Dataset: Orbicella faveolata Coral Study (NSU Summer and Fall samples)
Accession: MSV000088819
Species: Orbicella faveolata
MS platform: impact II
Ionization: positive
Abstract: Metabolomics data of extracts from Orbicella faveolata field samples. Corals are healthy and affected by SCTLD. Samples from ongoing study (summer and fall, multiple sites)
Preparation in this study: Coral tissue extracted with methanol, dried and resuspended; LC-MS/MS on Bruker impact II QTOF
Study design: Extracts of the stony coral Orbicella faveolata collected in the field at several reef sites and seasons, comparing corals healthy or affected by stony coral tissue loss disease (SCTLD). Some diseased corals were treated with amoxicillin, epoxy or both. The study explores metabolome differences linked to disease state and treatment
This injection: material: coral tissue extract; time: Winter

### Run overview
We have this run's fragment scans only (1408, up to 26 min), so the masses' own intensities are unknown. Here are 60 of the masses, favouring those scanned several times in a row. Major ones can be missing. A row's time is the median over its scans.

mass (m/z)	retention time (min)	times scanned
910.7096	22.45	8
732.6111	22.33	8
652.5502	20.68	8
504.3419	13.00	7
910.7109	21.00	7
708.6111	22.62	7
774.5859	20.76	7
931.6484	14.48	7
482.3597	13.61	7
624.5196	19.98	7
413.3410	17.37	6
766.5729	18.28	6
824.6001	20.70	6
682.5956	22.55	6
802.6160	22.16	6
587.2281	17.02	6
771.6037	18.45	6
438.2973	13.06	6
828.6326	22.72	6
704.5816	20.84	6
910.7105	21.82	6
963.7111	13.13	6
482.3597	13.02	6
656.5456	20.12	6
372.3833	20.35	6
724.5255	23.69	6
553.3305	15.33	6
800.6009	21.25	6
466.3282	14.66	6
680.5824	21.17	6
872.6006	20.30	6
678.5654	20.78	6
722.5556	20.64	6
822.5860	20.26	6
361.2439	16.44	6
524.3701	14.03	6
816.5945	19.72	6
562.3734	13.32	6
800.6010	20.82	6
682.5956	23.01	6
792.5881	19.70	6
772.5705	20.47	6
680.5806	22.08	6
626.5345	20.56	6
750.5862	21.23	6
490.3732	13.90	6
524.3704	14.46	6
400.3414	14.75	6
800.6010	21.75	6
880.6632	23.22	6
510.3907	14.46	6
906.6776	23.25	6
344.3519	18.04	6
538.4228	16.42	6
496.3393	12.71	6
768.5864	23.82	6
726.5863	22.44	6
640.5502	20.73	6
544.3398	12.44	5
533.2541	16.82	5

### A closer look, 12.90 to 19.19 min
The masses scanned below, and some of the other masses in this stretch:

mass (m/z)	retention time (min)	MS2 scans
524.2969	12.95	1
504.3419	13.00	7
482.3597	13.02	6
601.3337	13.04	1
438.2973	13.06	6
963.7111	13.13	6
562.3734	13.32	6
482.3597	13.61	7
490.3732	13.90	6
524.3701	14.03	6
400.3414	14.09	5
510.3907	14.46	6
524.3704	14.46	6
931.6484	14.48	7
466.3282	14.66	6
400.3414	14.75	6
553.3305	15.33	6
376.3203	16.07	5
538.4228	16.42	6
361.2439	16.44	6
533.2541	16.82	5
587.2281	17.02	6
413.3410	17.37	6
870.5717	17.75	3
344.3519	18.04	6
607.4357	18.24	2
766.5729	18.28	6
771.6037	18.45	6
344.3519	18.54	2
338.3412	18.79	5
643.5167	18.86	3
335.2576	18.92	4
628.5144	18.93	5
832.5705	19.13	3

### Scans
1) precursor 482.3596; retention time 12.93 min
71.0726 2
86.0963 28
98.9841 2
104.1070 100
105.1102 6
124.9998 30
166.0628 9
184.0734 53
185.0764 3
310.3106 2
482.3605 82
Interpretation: Lipid LPC O-16:0 (C24H52NO6P, [M+H]+), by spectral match. Belongs to ether lysophosphatidylcholine.
Assigned peaks: 482.3605 = precursor | 166.0628 = C5H13NO3P+ | 124.9998 = C2H6O4P+ | 104.1070 = C5H14NO+ | 98.9841 = H4O4P+ | 86.0963 = C5H12N+

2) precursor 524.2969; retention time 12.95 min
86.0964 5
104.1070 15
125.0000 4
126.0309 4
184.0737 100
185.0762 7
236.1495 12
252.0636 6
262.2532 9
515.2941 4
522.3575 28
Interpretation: Ion formula probably C24H47NO9P+. Estimated probability 0.88. Likely class: Glycerophospholipids.
Assigned peaks: 262.2532 = C18H32N+ | 252.0636 = C8H15NO6P+ | 236.1495 = C10H22NO5+ | 126.0309 = C2H9NO3P+ | 125.0000 = C2H6O4P+ | 104.1070 = C5H14NO+ | 86.0964 = C5H12N+

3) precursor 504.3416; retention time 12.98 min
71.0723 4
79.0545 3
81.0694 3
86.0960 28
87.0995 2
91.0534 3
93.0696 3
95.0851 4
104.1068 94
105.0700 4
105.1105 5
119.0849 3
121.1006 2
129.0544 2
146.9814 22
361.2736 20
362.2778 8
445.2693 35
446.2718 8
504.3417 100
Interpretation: Comes out with scan 1, and together they fit one molecule, C24H52NO6P, as [M+H]+ there and [M+Na]+ here. A weak lead: LPC O-16:0, C24H52NO6P, [M+Na]+. Estimated probability 0.59.
Assigned peaks: 504.3417 = precursor | 445.2693 = C21H43NaO6P+ | 361.2736 = C23H37O3+ | 146.9814 = C2H5NaO4P+ | 105.0700 = C8H9+ | 104.1068 = C5H14NO+ | 95.0851 = C7H11+ | 86.0960 = C5H12N+

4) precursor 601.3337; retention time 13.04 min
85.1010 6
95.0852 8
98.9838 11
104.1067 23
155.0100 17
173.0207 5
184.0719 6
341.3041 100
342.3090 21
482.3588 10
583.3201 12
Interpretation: Probably LPI 18:0, C27H53O12P, as [M+H]+. Estimated probability 0.83.
Assigned peaks: 341.3041 = C21H41O3+ | 173.0207 = C3H10O6P+ | 155.0100 = C3H8O5P+ | 98.9838 = H4O4P+ | 95.0852 = C7H11+ | 85.1010 = C6H13+

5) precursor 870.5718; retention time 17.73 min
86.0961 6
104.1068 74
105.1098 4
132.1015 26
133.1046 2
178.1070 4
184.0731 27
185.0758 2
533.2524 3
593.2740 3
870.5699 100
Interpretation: Fragments with one fitting formula: 104.1068 C5H14NO+, 86.0961 C5H12N+. Commonly read as 104.1068 (choline), though other structures fit. Formula: undetermined. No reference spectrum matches.

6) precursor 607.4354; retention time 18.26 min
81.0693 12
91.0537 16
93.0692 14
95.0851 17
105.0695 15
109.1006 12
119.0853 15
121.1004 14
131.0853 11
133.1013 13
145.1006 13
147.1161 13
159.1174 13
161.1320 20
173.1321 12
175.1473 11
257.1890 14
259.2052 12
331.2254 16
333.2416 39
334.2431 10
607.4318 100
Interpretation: Ion formula probably C39H59O5+.
Assigned peaks: 607.4318 = precursor | 333.2416 = C21H33O3+ | 331.2254 = C21H31O3+ | 259.2052 = C18H27O+ | 257.1890 = C18H25O+ | 175.1473 = C13H19+ | 173.1321 = C13H17+ | 161.1320 = C12H17+ | 159.1174 = C12H15+ | 147.1161 = C11H15+ | 145.1006 = C11H13+ | 133.1013 = C10H13+ | 131.0853 = C10H11+ | 121.1004 = C9H13+ | 119.0853 = C9H11+ | 109.1006 = C8H13+ | 105.0695 = C8H9+ | 95.0851 = C7H11+ | 93.0692 = C7H9+ | 91.0537 = C7H7+ | 81.0693 = C6H9+

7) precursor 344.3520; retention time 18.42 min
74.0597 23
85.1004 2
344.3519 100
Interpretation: C21H46NO2+; most likely C21H45NO2 as [M+H]+. No structure assigned. Estimated probability 0.99.
Assigned peaks: 344.3519 = precursor | 85.1004 = C6H13+ | 74.0597 = C3H8NO+
Structure candidates for C21H45NO2 [M+H]+, most likely first: 1-amino-3-octadecoxypropan-2-ol, CCCCCCCCCCCCCCCCCCOCC(O)CN: 11% | 2-amino-3-octadecoxypropan-1-ol, CCCCCCCCCCCCCCCCCCOCC(N)CO: 4% | something else: 85%

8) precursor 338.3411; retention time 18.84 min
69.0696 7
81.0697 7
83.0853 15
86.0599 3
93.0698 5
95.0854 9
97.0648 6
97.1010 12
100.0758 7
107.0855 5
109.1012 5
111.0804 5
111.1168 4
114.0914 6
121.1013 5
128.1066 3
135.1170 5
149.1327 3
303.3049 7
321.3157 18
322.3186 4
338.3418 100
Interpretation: C22H44NO+; most likely C22H43NO as [M+H]+. No structure assigned. Estimated probability 0.96. Likely class: Fatty Acyls.
Assigned peaks: 338.3418 = precursor | 321.3157 = C22H41O+ | 303.3049 = C22H39+ | 149.1327 = C11H17+ | 135.1170 = C10H15+ | 128.1066 = C7H14NO+ | 121.1013 = C9H13+ | 114.0914 = C6H12NO+ | 111.1168 = C8H15+ | 111.0804 = C7H11O+ | 109.1012 = C8H13+ | 107.0855 = C8H11+ | 100.0758 = C5H10NO+ | 97.1010 = C7H13+ | 97.0648 = C6H9O+ | 95.0854 = C7H11+ | 93.0698 = C7H9+ | 86.0599 = C4H8NO+ | 83.0853 = C6H11+ | 81.0697 = C6H9+ | 69.0696 = C5H9+

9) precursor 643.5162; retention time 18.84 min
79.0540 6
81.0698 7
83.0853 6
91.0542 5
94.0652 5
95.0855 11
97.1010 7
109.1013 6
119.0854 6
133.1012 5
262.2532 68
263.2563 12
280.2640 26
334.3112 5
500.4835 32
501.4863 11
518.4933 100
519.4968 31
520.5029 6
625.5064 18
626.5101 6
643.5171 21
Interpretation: C36H72N2O5P+; most likely C36H71N2O5P as [M+H]+. No structure assigned. Estimated probability 0.70.
Assigned peaks: 643.5171 = precursor | 625.5064 = C36H70N2O4P+ | 518.4933 = C34H64NO2+ | 500.4835 = C34H62NO+ | 334.3112 = C22H40NO+ | 280.2640 = C18H34NO+ | 262.2532 = C18H32N+ | 133.1012 = C10H13+ | 119.0854 = C9H11+ | 109.1013 = C8H13+ | 97.1010 = C7H13+ | 95.0855 = C7H11+ | 94.0652 = C6H8N+ | 91.0542 = C7H7+ | 83.0853 = C6H11+ | 81.0698 = C6H9+ | 79.0540 = C6H7+
Structure candidates for C36H71N2O5P [M+H]+, most likely first: CCCCCCCCCC=CCCC=CC(O)C(COP(=O)(O)CCN)NC(=O)CCCCCCCCCCCCCCC: 57% | something else: 43%

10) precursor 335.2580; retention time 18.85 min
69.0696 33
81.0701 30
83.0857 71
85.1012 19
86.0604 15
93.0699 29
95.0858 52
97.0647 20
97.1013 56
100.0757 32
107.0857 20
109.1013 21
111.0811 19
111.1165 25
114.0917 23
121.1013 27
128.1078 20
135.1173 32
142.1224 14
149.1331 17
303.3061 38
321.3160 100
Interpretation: Ion formula probably C21H35O3+. This spectrum alone may not be enough to confirm it. Estimated probability 0.61.
Assigned peaks: 149.1331 = C11H17+ | 135.1173 = C10H15+ | 121.1013 = C9H13+ | 111.1165 = C8H15+ | 111.0811 = C7H11O+ | 109.1013 = C8H13+ | 107.0857 = C8H11+ | 97.1013 = C7H13+ | 97.0647 = C6H9O+ | 95.0858 = C7H11+ | 93.0699 = C7H9+ | 85.1012 = C6H13+ | 83.0857 = C6H11+ | 81.0701 = C6H9+ | 69.0696 = C5H9+

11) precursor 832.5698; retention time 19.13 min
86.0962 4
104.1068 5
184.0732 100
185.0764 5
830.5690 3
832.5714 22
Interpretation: Ion formula probably C44H83NO11P+. Estimated probability 0.72. Likely class: Glycerophospholipids.
Assigned peaks: 104.1068 = C5H14NO+

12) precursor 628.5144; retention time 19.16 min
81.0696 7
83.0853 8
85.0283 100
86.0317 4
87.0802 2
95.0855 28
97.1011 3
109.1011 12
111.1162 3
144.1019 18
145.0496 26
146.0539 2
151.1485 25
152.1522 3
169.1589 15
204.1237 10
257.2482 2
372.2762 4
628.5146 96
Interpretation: Formula candidates: C36H70NO7+, score 0.84. Assuming C36H70NO7+: assigned ions: 204.1237 C9H18NO4+, 169.1589 C11H21O+, 151.1485 C11H19+, 145.0496 C6H9O4+, 144.1019 C7H14NO2+, 109.1011 C8H13+, 95.0855 C7H11+, 85.0283 C4H5O2+, 83.0853 C6H11+, 81.0696 C6H9+. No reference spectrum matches.

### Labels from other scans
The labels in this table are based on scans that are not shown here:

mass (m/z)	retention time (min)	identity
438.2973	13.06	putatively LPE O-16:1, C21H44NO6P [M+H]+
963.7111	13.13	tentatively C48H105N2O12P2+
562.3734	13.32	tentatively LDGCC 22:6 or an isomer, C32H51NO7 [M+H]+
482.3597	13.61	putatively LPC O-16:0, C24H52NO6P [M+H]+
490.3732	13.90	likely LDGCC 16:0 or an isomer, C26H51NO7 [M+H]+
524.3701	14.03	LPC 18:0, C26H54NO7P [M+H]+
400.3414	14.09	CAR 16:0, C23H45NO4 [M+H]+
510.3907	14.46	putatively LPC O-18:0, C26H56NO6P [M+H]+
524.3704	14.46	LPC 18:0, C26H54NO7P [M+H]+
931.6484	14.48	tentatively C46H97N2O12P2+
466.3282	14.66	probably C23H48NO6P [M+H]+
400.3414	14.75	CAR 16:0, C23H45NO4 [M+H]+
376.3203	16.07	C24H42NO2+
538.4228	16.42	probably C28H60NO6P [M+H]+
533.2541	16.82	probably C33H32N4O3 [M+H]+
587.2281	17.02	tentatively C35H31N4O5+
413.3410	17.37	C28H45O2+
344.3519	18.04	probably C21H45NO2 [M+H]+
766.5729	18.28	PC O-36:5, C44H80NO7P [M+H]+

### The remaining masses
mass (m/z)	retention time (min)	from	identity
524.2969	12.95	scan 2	tentatively C24H47NO9P+
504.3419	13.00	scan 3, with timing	probably [M+Na]+ of the molecule that gives 482.3597 (putatively LPC O-16:0)
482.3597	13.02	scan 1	putatively LPC O-16:0, C24H52NO6P [M+H]+
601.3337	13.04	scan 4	likely LPI 18:0, C27H53O12P [M+H]+
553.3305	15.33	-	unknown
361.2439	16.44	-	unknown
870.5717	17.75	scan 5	unknown
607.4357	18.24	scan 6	tentatively C39H59O5+
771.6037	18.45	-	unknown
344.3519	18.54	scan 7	probably C21H45NO2 [M+H]+
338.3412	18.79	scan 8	probably C22H43NO [M+H]+
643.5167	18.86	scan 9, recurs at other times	probably C36H71N2O5P [M+H]+ (perhaps background, or a peak's tail)
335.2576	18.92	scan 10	tentatively C21H35O3+
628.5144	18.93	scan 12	unknown
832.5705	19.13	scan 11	tentatively C44H83NO11P+

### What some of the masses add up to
- At 13.02 min, 2 masses probably come from one molecule, putatively LPC O-16:0 (C24H52NO6P): 482.3597 [M+H]+ and 504.3419 [M+Na]+.